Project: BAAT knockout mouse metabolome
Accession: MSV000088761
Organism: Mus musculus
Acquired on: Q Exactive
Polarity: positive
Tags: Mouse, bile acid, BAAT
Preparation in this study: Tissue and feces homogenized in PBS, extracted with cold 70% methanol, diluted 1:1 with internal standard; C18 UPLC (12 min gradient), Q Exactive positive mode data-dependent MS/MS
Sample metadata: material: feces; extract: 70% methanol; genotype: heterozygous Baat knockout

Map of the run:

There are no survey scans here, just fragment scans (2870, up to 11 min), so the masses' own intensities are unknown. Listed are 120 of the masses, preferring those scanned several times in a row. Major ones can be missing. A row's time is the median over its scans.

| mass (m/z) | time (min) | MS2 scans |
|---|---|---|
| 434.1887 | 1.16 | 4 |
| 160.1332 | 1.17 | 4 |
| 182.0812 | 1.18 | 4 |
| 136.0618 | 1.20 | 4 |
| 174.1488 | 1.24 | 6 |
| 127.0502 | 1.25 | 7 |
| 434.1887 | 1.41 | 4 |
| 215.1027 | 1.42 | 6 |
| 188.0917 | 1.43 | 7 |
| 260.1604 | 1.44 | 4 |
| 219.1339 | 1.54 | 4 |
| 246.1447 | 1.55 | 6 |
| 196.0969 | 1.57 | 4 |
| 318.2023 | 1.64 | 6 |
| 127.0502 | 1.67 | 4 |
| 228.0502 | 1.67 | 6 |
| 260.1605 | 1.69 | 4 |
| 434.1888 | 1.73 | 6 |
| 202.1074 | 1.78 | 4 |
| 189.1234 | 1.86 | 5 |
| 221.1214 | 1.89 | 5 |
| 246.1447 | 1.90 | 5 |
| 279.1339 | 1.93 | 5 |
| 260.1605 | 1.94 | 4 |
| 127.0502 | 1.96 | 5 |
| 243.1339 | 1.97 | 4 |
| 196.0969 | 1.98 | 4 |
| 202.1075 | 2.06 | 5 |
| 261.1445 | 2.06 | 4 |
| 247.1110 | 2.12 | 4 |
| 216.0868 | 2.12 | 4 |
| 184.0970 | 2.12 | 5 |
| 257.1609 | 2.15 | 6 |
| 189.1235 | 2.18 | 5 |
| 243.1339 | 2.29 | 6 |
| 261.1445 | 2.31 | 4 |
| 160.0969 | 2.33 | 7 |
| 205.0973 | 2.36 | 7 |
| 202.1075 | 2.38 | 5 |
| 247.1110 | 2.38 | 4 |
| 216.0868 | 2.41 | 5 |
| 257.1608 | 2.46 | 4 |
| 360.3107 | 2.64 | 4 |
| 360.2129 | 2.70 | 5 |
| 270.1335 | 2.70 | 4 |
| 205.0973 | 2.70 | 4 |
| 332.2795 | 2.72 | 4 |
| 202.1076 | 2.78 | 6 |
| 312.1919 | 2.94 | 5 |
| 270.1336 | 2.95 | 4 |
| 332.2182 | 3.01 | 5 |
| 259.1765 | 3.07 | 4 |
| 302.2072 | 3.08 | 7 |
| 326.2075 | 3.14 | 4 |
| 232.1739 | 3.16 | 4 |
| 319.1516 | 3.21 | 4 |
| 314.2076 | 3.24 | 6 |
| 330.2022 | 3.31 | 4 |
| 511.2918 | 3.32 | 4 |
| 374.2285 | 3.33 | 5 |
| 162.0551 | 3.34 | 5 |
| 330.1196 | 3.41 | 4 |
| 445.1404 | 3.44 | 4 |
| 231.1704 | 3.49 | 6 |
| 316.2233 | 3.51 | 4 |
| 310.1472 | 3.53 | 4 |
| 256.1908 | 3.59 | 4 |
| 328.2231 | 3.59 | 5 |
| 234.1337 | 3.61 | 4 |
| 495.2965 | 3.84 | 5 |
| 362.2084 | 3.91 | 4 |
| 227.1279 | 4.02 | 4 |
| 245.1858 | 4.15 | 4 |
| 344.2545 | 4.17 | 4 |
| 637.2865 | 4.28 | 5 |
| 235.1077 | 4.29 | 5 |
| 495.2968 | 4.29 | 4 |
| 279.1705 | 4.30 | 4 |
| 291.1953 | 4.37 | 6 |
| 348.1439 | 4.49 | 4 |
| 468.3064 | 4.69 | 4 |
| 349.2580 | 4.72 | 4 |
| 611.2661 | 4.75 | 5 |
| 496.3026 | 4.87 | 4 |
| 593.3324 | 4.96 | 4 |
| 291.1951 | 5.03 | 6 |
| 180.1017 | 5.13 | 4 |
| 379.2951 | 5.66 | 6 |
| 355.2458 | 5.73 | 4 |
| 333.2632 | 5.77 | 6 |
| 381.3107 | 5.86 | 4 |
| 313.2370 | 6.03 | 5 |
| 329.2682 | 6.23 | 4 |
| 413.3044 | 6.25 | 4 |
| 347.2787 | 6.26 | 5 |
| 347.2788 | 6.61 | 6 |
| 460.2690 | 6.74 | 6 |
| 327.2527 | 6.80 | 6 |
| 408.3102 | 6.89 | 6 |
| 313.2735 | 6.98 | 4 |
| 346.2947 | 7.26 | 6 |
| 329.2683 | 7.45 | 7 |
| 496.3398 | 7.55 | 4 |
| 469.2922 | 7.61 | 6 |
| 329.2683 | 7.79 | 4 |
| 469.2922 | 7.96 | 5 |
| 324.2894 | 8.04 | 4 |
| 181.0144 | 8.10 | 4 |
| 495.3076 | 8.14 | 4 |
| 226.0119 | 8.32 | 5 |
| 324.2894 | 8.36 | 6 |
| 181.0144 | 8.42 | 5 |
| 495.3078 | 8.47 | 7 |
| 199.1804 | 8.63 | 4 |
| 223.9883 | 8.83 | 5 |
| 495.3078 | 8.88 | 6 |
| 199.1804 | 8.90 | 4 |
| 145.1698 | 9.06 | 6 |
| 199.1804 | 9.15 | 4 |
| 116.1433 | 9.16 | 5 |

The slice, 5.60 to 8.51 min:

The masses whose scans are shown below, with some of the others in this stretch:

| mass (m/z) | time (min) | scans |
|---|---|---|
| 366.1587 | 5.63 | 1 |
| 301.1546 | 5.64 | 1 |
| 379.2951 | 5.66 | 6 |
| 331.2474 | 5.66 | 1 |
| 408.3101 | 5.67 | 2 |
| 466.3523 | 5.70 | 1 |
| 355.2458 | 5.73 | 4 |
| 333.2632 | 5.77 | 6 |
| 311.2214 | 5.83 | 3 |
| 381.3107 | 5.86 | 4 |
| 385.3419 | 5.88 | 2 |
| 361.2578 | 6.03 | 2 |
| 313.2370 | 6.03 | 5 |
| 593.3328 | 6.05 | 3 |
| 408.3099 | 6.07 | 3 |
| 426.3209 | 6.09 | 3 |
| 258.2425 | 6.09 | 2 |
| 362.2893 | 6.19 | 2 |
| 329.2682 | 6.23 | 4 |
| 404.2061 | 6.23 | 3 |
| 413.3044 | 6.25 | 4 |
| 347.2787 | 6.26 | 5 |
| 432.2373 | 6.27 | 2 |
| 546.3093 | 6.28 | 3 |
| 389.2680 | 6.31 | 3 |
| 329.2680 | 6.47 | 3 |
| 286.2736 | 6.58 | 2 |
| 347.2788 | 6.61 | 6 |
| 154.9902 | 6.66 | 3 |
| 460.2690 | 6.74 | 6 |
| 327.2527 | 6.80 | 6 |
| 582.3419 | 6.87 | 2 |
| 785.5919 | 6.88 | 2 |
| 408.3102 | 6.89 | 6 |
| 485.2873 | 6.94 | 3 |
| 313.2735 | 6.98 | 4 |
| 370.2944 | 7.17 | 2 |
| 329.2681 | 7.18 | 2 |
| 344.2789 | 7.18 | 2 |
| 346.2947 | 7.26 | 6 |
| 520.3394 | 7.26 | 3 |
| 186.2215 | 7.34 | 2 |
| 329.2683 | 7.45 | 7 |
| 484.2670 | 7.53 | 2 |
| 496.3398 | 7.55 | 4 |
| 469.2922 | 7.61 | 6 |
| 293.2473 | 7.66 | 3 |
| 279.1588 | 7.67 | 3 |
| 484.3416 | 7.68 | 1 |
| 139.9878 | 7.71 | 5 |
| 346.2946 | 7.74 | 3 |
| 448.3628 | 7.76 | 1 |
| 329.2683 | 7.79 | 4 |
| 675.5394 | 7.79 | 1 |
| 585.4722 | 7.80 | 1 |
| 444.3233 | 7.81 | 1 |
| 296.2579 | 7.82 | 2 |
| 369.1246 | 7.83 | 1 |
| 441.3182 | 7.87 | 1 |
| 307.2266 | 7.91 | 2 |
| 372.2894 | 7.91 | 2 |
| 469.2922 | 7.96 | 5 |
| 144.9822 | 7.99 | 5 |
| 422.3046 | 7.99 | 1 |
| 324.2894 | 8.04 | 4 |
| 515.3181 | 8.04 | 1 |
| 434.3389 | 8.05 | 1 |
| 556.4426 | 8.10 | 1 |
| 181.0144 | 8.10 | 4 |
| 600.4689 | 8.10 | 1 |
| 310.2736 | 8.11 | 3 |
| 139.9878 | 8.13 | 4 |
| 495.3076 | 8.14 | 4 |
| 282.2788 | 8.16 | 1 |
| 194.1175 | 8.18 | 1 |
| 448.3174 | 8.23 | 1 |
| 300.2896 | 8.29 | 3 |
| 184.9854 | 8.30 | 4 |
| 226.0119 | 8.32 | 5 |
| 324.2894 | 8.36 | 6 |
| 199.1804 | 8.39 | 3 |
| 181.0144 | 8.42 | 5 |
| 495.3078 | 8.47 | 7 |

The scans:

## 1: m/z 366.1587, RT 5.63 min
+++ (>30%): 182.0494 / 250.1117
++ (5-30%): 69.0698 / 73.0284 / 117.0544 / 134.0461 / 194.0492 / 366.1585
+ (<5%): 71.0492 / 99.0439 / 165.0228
Likely formula C16H23N5O3S ([M+H]+, ion C16H24N5O3S+).
Candidates for C16H23N5O3S [M+H]+, with the chance of each: CSc1nc(NCC=C(C)C)c2ncn(C3CC(O)C(CO)O3)c2n1 (in silico): 0.19 | none of these: 0.81
Peak formulas, by exact mass: 69.0698 C5H9+ | 73.0284 C3H5O2+ | 99.0439 C5H7O2+ | 117.0544 C5H9O3+ | 134.0461 C5H4N5+ | 165.0228 C6H5N4S+ | 182.0494 C6H8N5S+ | 194.0492 C7H8N5S+ | 250.1117 C11H16N5S+ | 366.1585 C16H24N5O3S+ (precursor)

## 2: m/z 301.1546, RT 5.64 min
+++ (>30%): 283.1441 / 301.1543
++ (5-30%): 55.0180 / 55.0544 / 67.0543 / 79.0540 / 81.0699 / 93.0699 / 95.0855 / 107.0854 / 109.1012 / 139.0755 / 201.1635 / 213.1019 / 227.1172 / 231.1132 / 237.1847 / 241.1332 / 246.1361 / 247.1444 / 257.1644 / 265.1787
Likely formula C17H20N2O3 ([M+H]+, ion C17H21N2O3+).
Candidates for C17H20N2O3 [M+H]+, with the chance of each: C=CC1=C(C)C(=O)NC1=CC1=NC(C)C(CCC(=O)O)=C1C: 0.17 | C=CC1=C(C)C(=Cc2[nH]c(C)c(CCC(=O)O)c2C)NC1=O: 0.06 | none of these: 0.77
Peak formulas, by exact mass: 55.0180 C3H3O+ | 55.0544 C4H7+ | 67.0543 C5H7+ | 79.0540 C6H7+ | 81.0699 C6H9+ | 93.0699 C7H9+ | 95.0855 C7H11+ | 107.0854 C8H11+ | 109.1012 C8H13+ | 139.0755 C8H11O2+ | 201.1635 C15H21+ | 213.1019 C13H13N2O+ | 227.1172 C14H15N2O+ | 231.1132 C13H15N2O2+ | 241.1332 C15H17N2O+ | 246.1361 C14H18N2O2+• | 247.1444 C14H19N2O2+ | 257.1644 C16H21N2O+ | 283.1441 C17H19N2O2+ | 301.1543 C17H21N2O3+ (precursor)

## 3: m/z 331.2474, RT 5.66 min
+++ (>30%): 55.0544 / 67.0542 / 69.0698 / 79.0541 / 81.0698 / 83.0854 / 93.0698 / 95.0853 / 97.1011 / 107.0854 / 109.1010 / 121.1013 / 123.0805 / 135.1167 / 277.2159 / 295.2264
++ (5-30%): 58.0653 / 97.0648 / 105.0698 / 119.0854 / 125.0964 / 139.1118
Likely formula C18H34O5 ([M+H]+, ion C18H35O5+).
Peak formulas, by exact mass: 55.0544 C4H7+ | 67.0542 C5H7+ | 69.0698 C5H9+ | 79.0541 C6H7+ | 81.0698 C6H9+ | 83.0854 C6H11+ | 93.0698 C7H9+ | 95.0853 C7H11+ | 97.0648 C6H9O+ | 97.1011 C7H13+ | 105.0698 C8H9+ | 107.0854 C8H11+ | 109.1010 C8H13+ | 119.0854 C9H11+ | 121.1013 C9H13+ | 123.0805 C8H11O+ | 125.0964 C8H13O+ | 135.1167 C10H15+ | 139.1118 C9H15O+ | 277.2159 C18H29O2+ | 295.2264 C18H31O3+

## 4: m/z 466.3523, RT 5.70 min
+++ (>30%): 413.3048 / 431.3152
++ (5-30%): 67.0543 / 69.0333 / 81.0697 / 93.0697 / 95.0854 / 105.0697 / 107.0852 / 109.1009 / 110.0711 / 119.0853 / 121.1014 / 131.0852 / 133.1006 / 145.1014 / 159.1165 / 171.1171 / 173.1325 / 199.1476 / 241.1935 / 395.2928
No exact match. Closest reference: 12-Ketolithocholic acid, CC(CCC(=O)O)C1CCC2C3CCC4CC(O)CCC4(C)C3CC(=O)C12C ([M+NH4]+ 408.3108), shifted by +58.0419 (+C3H6O). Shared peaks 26, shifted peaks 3. Formula C27H44O5, [M+NH4]+. Treat the relationship as a lead only.
Peak formulas, by exact mass: 67.0543 C5H7+ | 81.0697 C6H9+ | 93.0697 C7H9+ | 95.0854 C7H11+ | 105.0697 C8H9+ | 107.0852 C8H11+ | 109.1009 C8H13+ | 119.0853 C9H11+ | 121.1014 C9H13+ | 131.0852 C10H11+ | 133.1006 C10H13+ | 145.1014 C11H13+ | 159.1165 C12H15+ | 171.1171 C13H15+ | 173.1325 C13H17+ | 199.1476 C15H19+ | 395.2928 C27H39O2+ | 413.3048 C27H41O3+ | 431.3152 C27H43O4+

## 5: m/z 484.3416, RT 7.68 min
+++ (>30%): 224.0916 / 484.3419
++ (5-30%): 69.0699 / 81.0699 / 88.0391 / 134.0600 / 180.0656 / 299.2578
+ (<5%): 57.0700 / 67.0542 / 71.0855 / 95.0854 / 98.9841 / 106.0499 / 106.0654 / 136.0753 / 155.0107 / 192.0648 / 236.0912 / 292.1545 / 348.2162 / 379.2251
Formula candidates: C30H46NO4+ 0.88. Under C30H46NO4+: assigned product ions: 348.2162 C20H30NO4+, 299.2578 C18H35O3+, 292.1545 C16H22NO4+, 236.0912 C12H14NO4+, 224.0916 C11H14NO4+, 192.0648 C10H10NO3+, 180.0656 C9H10NO3+, 136.0753 C8H10NO+, 134.0600 C8H8NO+, 106.0654 C7H8N+, 106.0499 C3H8NO3+, 95.0854 C7H11+, 88.0391 C3H6NO2+, 81.0699 C6H9+, 71.0855 C5H11+, 69.0699 C5H9+, 67.0542 C5H7+, 57.0700 C4H9+. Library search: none.

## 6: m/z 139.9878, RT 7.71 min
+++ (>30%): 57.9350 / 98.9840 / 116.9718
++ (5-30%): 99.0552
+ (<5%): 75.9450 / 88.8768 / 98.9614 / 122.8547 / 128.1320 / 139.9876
Reads as inorganic or metal-containing ion.

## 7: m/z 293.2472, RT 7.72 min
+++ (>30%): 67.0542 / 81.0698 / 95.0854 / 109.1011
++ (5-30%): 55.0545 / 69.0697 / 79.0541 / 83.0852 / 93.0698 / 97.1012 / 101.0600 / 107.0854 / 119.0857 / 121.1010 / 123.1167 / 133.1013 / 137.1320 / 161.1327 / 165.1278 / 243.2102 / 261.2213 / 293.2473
Tentatively the lipid FA 18:3 methyl ester (C19H32O2, [M+H]+).
Peak formulas, by exact mass: 55.0545 C4H7+ | 67.0542 C5H7+ | 69.0697 C5H9+ | 79.0541 C6H7+ | 81.0698 C6H9+ | 83.0852 C6H11+ | 93.0698 C7H9+ | 95.0854 C7H11+ | 97.1012 C7H13+ | 101.0600 C5H9O2+ | 107.0854 C8H11+ | 109.1011 C8H13+ | 119.0857 C9H11+ | 121.1010 C9H13+ | 123.1167 C9H15+ | 133.1013 C10H13+ | 137.1320 C10H17+ | 161.1327 C12H17+ | 165.1278 C11H17O+ | 243.2102 C18H27+ | 261.2213 C18H29O+ | 293.2473 C19H33O2+ (precursor)

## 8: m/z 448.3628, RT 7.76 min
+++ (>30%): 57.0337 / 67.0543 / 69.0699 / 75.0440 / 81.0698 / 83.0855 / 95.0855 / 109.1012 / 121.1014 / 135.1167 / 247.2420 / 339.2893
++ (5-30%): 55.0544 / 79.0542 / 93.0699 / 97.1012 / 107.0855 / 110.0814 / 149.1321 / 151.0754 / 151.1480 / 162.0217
[M+NH4]+ of C24H46O6; a weak lead is Diglyceryl monooleate, CCCCCCCCC=CCCCCCCCC(=O)OCC(O)COCC(O)CO or something close to it. Class: Glycerolipids.
Candidates for C24H46O6 [M+NH4]+, with the chance of each: Diglyceryl monooleate, CCCCCCCCC=CCCCCCCCC(=O)OCC(O)COCC(O)CO: 0.28 | [2-(2,3-dihydroxypropoxy)-3-hydroxypropyl] octadec-9-enoate, CCCCCCCCC=CCCCCCCCC(=O)OCC(CO)OCC(O)CO: 0.09 | CCCCCCCCC=CCCCCCCCC(=O)OC(CO)COCC(O)CO: 0.06 | none of these: 0.57
Peak formulas, by exact mass: 55.0544 C4H7+ | 57.0337 C3H5O+ | 67.0543 C5H7+ | 69.0699 C5H9+ | 75.0440 C3H7O2+ | 79.0542 C6H7+ | 81.0698 C6H9+ | 83.0855 C6H11+ | 93.0699 C7H9+ | 95.0855 C7H11+ | 97.1012 C7H13+ | 107.0855 C8H11+ | 109.1012 C8H13+ | 121.1014 C9H13+ | 135.1167 C10H15+ | 149.1321 C11H17+ | 151.0754 C9H11O2+ | 151.1480 C11H19+ | 339.2893 C21H39O3+

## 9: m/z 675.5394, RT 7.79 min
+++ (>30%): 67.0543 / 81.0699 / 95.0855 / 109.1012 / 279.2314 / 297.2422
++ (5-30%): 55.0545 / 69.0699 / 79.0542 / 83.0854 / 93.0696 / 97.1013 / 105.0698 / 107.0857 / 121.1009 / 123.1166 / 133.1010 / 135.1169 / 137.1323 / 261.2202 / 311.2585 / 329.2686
Formula candidates: C38H75O9+ 0.84. Top candidate: [M+H]+ of C38H74O9. Under C38H75O9+: fragments: 329.2686 C19H37O4+, 311.2585 C19H35O3+, 297.2422 C18H33O3+, 279.2314 C18H31O2+, 261.2202 C18H29O+, 137.1323 C10H17+, 135.1169 C10H15+, 133.1010 C10H13+, 123.1166 C9H15+, 121.1009 C9H13+, 109.1012 C8H13+, 107.0857 C8H11+, 105.0698 C8H9+, 97.1013 C7H13+, 95.0855 C7H11+, 93.0696 C7H9+, 83.0854 C6H11+, 81.0699 C6H9+, 79.0542 C6H7+, 69.0699 C5H9+, 67.0543 C5H7+, 55.0545 C4H7+. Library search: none.

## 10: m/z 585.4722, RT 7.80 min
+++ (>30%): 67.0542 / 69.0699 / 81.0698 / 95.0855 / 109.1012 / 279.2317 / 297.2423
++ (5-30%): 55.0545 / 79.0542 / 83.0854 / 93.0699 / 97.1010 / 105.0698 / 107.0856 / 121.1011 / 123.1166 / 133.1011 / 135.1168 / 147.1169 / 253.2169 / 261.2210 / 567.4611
Ion formula probably C34H65O7+.
Peak formulas, by exact mass: 55.0545 C4H7+ | 67.0542 C5H7+ | 69.0699 C5H9+ | 79.0542 C6H7+ | 81.0698 C6H9+ | 83.0854 C6H11+ | 93.0699 C7H9+ | 95.0855 C7H11+ | 97.1010 C7H13+ | 105.0698 C8H9+ | 107.0856 C8H11+ | 109.1012 C8H13+ | 121.1011 C9H13+ | 123.1166 C9H15+ | 133.1011 C10H13+ | 135.1168 C10H15+ | 147.1169 C11H15+ | 253.2169 C16H29O2+ | 261.2210 C18H29O+ | 279.2317 C18H31O2+ | 297.2423 C18H33O3+ | 567.4611 C34H63O6+

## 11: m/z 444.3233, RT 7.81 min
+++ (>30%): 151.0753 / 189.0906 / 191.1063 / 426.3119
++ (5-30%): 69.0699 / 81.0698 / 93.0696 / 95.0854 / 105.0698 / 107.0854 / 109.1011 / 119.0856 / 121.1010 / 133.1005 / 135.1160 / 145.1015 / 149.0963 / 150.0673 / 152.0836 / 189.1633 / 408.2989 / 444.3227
Precursor loses H2O to 426.3119. Formula candidates: C24H47NO4P+ 0.64; C26H42N3O3+ 0.16. Top candidate: [M+H]+ of C24H46NO4P. Under C24H47NO4P+: assigned product ions: 426.3119 C24H45NO3P+, 189.1633 C14H21+, 149.0963 C10H13O+, 145.1015 C11H13+, 135.1160 C10H15+, 133.1005 C10H13+, 121.1010 C9H13+, 119.0856 C9H11+, 109.1011 C8H13+, 107.0854 C8H11+, 105.0698 C8H9+, 95.0854 C7H11+, 93.0696 C7H9+, 81.0698 C6H9+, 69.0699 C5H9+. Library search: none.

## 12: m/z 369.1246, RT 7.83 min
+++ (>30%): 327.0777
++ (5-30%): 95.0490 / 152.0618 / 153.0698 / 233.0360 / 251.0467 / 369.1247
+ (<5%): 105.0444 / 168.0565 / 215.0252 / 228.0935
[M+H]+ of C21H21O4P; a weak lead is diphenyl (4-propan-2-ylphenyl) phosphate, CC(C)c1ccc(OP(=O)(Oc2ccccc2)Oc2ccccc2)cc1 or something close to it.
Peak formulas, by exact mass: 95.0490 C6H7O+ | 152.0618 C12H8+• | 153.0698 C12H9+ | 233.0360 C12H10O3P+ | 251.0467 C12H12O4P+ | 327.0777 C18H16O4P+ | 369.1247 C21H22O4P+ (precursor)

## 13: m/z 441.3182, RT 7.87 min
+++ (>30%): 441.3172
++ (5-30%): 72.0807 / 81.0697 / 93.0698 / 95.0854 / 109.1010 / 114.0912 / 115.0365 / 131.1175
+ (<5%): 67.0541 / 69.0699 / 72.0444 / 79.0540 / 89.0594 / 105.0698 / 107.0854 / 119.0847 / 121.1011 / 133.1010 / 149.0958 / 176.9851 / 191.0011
By mass alone: 149.0958 C10H13O+, 133.1010 C10H13+, 131.1175 C6H15N2O+, 121.1011 C9H13+, 114.0912 C6H12NO+, 109.1010 C8H13+, 107.0854 C8H11+, 105.0698 C8H9+, 95.0854 C7H11+, 93.0698 C7H9+, 89.0594 C4H9O2+, 81.0697 C6H9+, 79.0540 C6H7+, 72.0807 C4H10N+, 72.0444 C3H6NO+, 69.0699 C5H9+, 67.0541 C5H7+. Commonly read as 89.0594 (polyethylene glycol unit), though other structures fit. Formula candidates: C21H41N6O4+ 0.14. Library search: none.

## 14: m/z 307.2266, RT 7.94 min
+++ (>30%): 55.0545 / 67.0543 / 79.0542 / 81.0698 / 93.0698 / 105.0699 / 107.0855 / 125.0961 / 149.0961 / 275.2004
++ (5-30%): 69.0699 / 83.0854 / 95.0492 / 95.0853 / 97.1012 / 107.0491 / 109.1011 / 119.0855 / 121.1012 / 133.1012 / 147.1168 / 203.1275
Tentatively the lipid FA 18:4;O methyl ester (C19H30O3, [M+H]+).
Peak formulas, by exact mass: 55.0545 C4H7+ | 67.0543 C5H7+ | 69.0699 C5H9+ | 79.0542 C6H7+ | 81.0698 C6H9+ | 83.0854 C6H11+ | 93.0698 C7H9+ | 95.0492 C6H7O+ | 95.0853 C7H11+ | 97.1012 C7H13+ | 105.0699 C8H9+ | 107.0491 C7H7O+ | 107.0855 C8H11+ | 109.1011 C8H13+ | 119.0855 C9H11+ | 121.1012 C9H13+ | 125.0961 C8H13O+ | 133.1012 C10H13+ | 147.1168 C11H15+ | 149.0961 C10H13O+ | 275.2004 C18H27O2+

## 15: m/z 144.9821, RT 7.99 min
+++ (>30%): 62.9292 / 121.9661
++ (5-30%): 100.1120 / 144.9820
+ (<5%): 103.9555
Reads as inorganic or metal-containing ion. A better scan would help confirm this.

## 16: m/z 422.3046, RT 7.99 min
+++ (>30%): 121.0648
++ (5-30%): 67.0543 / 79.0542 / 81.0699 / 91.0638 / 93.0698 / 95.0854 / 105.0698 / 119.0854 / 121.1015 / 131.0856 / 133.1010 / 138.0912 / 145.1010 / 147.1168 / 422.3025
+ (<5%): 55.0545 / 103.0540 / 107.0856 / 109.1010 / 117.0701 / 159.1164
Likely formula C28H39NO2 ([M+H]+, ion C28H40NO2+).
Peak formulas, by exact mass: 55.0545 C4H7+ | 67.0543 C5H7+ | 79.0542 C6H7+ | 81.0699 C6H9+ | 93.0698 C7H9+ | 95.0854 C7H11+ | 105.0698 C8H9+ | 107.0856 C8H11+ | 119.0854 C9H11+ | 121.0648 C8H9O+ | 121.1015 C9H13+ | 131.0856 C10H11+ | 133.1010 C10H13+ | 138.0912 C8H12NO+ | 145.1010 C11H13+ | 147.1168 C11H15+ | 422.3025 C28H40NO2+ (precursor)

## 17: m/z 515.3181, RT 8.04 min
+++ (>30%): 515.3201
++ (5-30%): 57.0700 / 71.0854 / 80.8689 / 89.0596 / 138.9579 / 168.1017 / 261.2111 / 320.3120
Likely formula C25H48O9 ([M+Na]+, ion C25H48NaO9+). This ion alone may not settle the call.
Peak formulas, by exact mass: 57.0700 C4H9+ | 71.0854 C5H11+ | 89.0596 C4H9O2+ | 515.3201 C25H48NaO9+ (precursor)

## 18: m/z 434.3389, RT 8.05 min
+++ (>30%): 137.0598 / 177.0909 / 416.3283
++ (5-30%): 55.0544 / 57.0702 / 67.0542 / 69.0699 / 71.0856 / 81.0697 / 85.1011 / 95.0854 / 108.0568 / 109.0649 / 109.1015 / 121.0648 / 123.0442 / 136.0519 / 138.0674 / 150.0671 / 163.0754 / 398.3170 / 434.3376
Precursor loses H2O to 416.3283, 2 H2O to 398.3170. Formula candidates: C25H44N3O3+ 0.57. Top candidate: [M+H]+ of C25H43N3O3. Under C25H44N3O3+: fragments: 416.3283 C25H42N3O2+, 398.3170 C25H40N3O+, 177.0909 C11H13O2+, 163.0754 C10H11O2+, 137.0598 C8H9O2+, 123.0442 C7H7O2+, 121.0648 C8H9O+, 109.1015 C8H13+, 109.0649 C7H9O+, 95.0854 C7H11+, 85.1011 C6H13+, 81.0697 C6H9+, 71.0856 C5H11+, 69.0699 C5H9+, 67.0542 C5H7+, 57.0702 C4H9+, 55.0544 C4H7+. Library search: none.

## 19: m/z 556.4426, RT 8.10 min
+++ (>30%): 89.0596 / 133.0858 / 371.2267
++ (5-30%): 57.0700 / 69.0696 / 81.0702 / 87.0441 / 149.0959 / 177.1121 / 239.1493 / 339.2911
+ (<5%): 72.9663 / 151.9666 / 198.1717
[M+NH4]+ of C28H58O9; probably Octaethylene glycol monododecyl ether, CCCCCCCCCCCCOCCOCCOCCOCCOCCOCCOCCOCCO or a near isomer.
Peak formulas, by exact mass: 57.0700 C4H9+ | 69.0696 C5H9+ | 81.0702 C6H9+ | 87.0441 C4H7O2+ | 89.0596 C4H9O2+ | 133.0858 C6H13O3+ | 149.0959 C10H13O+ | 177.1121 C8H17O4+ | 239.1493 C10H23O6+ | 371.2267 C16H35O9+

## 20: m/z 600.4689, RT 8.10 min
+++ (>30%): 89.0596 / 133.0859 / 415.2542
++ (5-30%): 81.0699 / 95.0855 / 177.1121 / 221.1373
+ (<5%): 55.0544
[M+NH4]+ of C30H62O10; probably Polidocanol, CCCCCCCCCCCCOCCOCCOCCOCCOCCOCCOCCOCCOCCO or a near isomer.
Peak formulas, by exact mass: 55.0544 C4H7+ | 81.0699 C6H9+ | 89.0596 C4H9O2+ | 95.0855 C7H11+ | 133.0859 C6H13O3+ | 177.1121 C8H17O4+ | 221.1373 C10H21O5+ | 415.2542 C18H39O10+

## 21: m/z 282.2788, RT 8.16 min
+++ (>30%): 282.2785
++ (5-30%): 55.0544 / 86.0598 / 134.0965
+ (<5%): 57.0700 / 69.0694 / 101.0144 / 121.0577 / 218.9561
Composition C18H36NO+; not identified further. May be an in-source fragment.

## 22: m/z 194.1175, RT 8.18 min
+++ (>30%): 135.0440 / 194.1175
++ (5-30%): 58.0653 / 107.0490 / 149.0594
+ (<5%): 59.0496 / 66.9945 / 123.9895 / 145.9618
Tentatively (4-carboxyphenyl)methyl-trimethylazanium, C[N+](C)(C)Cc1ccc(C(=O)O)cc1 (C11H16NO2, [M]+).
Candidates for C11H16NO2 [M]+, with the chance of each: (4-carboxyphenyl)methyl-trimethylazanium, C[N+](C)(C)Cc1ccc(C(=O)O)cc1: 0.56 | (3-carboxyphenyl)methyl-trimethylazanium, C[N+](C)(C)Cc1cccc(C(=O)O)c1: 0.06 | none of these: 0.38
Peak formulas, by exact mass: 58.0653 C3H8N+ | 107.0490 C7H7O+ | 135.0440 C8H7O2+ | 149.0594 C9H9O2+ | 194.1175 C11H16NO2+ (precursor)

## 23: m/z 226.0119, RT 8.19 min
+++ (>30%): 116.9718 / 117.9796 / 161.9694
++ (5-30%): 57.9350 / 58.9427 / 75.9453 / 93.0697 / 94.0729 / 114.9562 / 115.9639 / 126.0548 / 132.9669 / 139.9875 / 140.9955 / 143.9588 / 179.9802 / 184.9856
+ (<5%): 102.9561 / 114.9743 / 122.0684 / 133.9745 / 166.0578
Reads as inorganic or metal-containing ion.

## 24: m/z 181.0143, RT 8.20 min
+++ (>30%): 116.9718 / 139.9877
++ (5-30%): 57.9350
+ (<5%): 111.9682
Reads as inorganic or metal-containing ion.

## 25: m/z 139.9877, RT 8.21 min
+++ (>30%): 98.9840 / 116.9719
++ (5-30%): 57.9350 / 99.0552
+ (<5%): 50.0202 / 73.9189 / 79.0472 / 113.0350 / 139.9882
Reads as inorganic or metal-containing ion.

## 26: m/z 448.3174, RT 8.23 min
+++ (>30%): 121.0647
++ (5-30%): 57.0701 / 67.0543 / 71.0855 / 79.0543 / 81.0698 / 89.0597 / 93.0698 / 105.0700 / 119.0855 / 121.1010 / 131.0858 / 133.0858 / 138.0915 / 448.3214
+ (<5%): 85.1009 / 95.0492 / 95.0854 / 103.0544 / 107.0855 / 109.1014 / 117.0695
Likely formula C28H43NO2 ([M+Na]+, ion C28H43NNaO2+).
Peak formulas, by exact mass: 57.0701 C4H9+ | 67.0543 C5H7+ | 71.0855 C5H11+ | 79.0543 C6H7+ | 81.0698 C6H9+ | 85.1009 C6H13+ | 93.0698 C7H9+ | 95.0492 C6H7O+ | 95.0854 C7H11+ | 103.0544 C8H7+ | 105.0700 C8H9+ | 107.0855 C8H11+ | 109.1014 C8H13+ | 117.0695 C9H9+ | 119.0855 C9H11+ | 121.0647 C8H9O+ | 121.1010 C9H13+ | 131.0858 C10H11+ | 138.0915 C8H12NO+ | 448.3214 C28H43NNaO2+ (precursor)

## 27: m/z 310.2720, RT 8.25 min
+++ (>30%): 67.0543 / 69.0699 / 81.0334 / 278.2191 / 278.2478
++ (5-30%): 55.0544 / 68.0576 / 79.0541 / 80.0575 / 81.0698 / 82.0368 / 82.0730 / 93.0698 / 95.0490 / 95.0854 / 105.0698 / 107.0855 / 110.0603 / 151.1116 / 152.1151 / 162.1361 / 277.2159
By mass alone: 151.1116 C10H15O+, 110.0603 C6H8NO+, 107.0855 C8H11+, 105.0698 C8H9+, 95.0854 C7H11+, 95.0490 C6H7O+, 93.0698 C7H9+, 81.0698 C6H9+, 81.0334 C5H5O+, 79.0541 C6H7+, 69.0699 C5H9+, 67.0543 C5H7+, 55.0544 C4H7+. No confident formula. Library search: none.

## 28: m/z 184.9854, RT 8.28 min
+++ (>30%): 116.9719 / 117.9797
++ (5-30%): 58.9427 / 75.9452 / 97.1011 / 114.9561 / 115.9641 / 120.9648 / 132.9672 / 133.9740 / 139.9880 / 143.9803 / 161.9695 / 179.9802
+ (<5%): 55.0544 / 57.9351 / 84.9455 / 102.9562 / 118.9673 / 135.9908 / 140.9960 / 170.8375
Reads as inorganic or metal-containing ion.

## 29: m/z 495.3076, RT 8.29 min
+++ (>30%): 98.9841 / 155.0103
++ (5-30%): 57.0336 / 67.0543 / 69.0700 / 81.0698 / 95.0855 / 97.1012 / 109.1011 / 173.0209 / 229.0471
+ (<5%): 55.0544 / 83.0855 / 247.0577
Likely formula C24H47O8P ([M+H]+, ion C24H48O8P+). Class: Glycerophospholipids.
Peak formulas, by exact mass: 57.0336 C3H5O+ | 67.0543 C5H7+ | 69.0700 C5H9+ | 81.0698 C6H9+ | 83.0855 C6H11+ | 95.0855 C7H11+ | 97.1012 C7H13+ | 98.9841 H4O4P+ | 109.1011 C8H13+ | 155.0103 C3H8O5P+ | 173.0209 C3H10O6P+ | 229.0471 C6H14O7P+

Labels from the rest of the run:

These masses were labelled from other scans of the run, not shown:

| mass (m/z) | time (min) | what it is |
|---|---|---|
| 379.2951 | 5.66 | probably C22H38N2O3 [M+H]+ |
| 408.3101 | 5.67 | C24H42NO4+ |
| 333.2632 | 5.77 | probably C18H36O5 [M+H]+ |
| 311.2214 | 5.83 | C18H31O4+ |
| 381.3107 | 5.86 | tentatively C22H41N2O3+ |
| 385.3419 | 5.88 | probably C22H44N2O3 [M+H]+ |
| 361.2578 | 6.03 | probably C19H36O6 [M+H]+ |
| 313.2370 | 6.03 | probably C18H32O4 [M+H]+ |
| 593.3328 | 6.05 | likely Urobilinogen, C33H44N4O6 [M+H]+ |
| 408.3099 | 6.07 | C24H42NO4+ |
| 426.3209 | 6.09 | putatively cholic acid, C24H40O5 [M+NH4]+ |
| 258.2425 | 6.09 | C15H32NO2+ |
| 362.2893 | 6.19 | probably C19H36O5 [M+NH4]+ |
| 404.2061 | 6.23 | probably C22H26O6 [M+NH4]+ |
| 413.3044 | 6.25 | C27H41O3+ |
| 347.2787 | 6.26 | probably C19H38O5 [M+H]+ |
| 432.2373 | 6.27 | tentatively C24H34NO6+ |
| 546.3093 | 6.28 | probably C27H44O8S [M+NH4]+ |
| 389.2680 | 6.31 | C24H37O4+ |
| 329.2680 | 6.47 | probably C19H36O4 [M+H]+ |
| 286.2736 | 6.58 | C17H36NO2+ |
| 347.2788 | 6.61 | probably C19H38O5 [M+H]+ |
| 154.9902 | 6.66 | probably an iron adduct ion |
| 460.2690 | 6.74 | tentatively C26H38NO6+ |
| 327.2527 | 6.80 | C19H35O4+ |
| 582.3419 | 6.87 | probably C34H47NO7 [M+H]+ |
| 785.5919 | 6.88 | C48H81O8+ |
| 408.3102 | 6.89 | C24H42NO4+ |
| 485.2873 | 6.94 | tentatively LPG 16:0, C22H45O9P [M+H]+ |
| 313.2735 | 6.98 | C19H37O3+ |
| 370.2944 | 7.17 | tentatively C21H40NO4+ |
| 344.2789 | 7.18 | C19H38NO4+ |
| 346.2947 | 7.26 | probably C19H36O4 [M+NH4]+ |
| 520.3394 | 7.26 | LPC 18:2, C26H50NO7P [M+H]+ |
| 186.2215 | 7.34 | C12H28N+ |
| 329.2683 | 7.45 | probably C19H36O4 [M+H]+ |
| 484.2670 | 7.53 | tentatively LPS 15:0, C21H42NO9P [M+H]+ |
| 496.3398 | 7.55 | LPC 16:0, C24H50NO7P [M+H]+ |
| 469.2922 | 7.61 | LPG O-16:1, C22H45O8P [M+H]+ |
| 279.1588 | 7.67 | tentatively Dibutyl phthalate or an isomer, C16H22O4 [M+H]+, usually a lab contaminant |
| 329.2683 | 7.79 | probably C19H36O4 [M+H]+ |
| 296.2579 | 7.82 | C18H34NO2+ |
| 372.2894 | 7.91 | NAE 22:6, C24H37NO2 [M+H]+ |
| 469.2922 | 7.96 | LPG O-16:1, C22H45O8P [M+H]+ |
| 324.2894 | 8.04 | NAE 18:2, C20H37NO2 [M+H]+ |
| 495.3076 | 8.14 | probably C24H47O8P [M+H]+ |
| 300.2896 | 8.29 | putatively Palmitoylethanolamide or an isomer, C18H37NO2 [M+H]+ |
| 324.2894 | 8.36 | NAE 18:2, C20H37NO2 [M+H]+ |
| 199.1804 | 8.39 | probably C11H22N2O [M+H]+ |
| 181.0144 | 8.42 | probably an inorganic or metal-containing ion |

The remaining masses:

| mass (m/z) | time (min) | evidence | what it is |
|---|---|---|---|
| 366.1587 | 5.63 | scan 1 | probably C16H23N5O3S [M+H]+ |
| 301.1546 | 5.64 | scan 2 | probably C17H20N2O3 [M+H]+ |
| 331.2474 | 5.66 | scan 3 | probably C18H34O5 [M+H]+ |
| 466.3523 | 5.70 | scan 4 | probably C27H44O5 [M+NH4]+ |
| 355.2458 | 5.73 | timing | probably [M+Na]+ of the molecule that gives 333.2632 (C18H36O5) |
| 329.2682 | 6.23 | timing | probably [M+H-H2O]+ of the molecule that gives 347.2787 (C19H38O5) |
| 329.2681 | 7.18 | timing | probably [M+H]+ of the molecule that gives 346.2947 (C19H36O4) |
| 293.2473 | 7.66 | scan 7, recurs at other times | tentatively FA 18:3 methyl ester, C19H32O2 [M+H]+ (perhaps background, or a peak's tail) |
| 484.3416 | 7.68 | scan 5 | no label |
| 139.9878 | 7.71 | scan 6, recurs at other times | probably an inorganic or metal-containing ion (perhaps background, or a peak's tail) |
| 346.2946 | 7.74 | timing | probably [M+NH4]+ of the molecule that gives 329.2683 (C19H36O4) |
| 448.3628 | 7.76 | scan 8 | tentatively Diglyceryl monooleate or an isomer, C24H46O6 [M+NH4]+ |
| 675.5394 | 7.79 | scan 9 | no label |
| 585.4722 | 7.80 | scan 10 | tentatively C34H65O7+ |
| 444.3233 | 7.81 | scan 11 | no label |
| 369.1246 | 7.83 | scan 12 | tentatively diphenyl (4-propan-2-ylphenyl) phosphate or an isomer, C21H21O4P [M+H]+, usually a lab contaminant |
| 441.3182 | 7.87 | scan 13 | no label |
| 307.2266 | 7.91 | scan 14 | tentatively FA 18:4;O methyl ester, C19H30O3 [M+H]+ |
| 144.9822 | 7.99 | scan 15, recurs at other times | probably an inorganic or metal-containing ion (perhaps background, or a peak's tail) |
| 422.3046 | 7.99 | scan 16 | probably C28H39NO2 [M+H]+ |
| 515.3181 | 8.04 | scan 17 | probably C25H48O9 [M+Na]+ |
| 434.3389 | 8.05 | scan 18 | no label |
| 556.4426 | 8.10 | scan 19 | likely Octaethylene glycol monododecyl ether or an isomer, C28H58O9 [M+NH4]+, usually a lab contaminant |
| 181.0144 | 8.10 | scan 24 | probably an inorganic or metal-containing ion |
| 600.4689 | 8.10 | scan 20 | likely Polidocanol or an isomer, C30H62O10 [M+NH4]+, usually a lab contaminant |
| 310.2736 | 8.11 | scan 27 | no label |
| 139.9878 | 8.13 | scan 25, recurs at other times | probably an inorganic or metal-containing ion (perhaps background, or a peak's tail) |
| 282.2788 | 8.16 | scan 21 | probably C18H36NO+ |
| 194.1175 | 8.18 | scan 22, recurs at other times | tentatively (4-carboxyphenyl)methyl-trimethylazanium, C11H16NO2 [M]+, usually a lab contaminant (perhaps background, or a peak's tail) |
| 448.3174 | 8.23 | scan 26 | probably C28H43NO2 [M+Na]+ |
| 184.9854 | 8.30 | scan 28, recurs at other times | probably an inorganic or metal-containing ion (perhaps background, or a peak's tail) |
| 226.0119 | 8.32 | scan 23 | probably an inorganic or metal-containing ion |
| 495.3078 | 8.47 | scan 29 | probably C24H47O8P [M+H]+ |

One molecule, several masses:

- At 5.77 min, 2 masses probably come from one molecule, C18H36O5: 333.2632 [M+H]+ and 355.2458 [M+Na]+.
- At 6.26 min, 2 masses probably come from one molecule, C19H38O5: 347.2787 [M+H]+ and 329.2682 [M+H-H2O]+.
- At 7.26 min, 2 masses probably come from one molecule, C19H36O4: 346.2947 [M+NH4]+ and 329.2681 [M+H]+.
- At 7.79 min, 2 masses probably come from one molecule, C19H36O4: 329.2683 [M+H]+ and 346.2946 [M+NH4]+.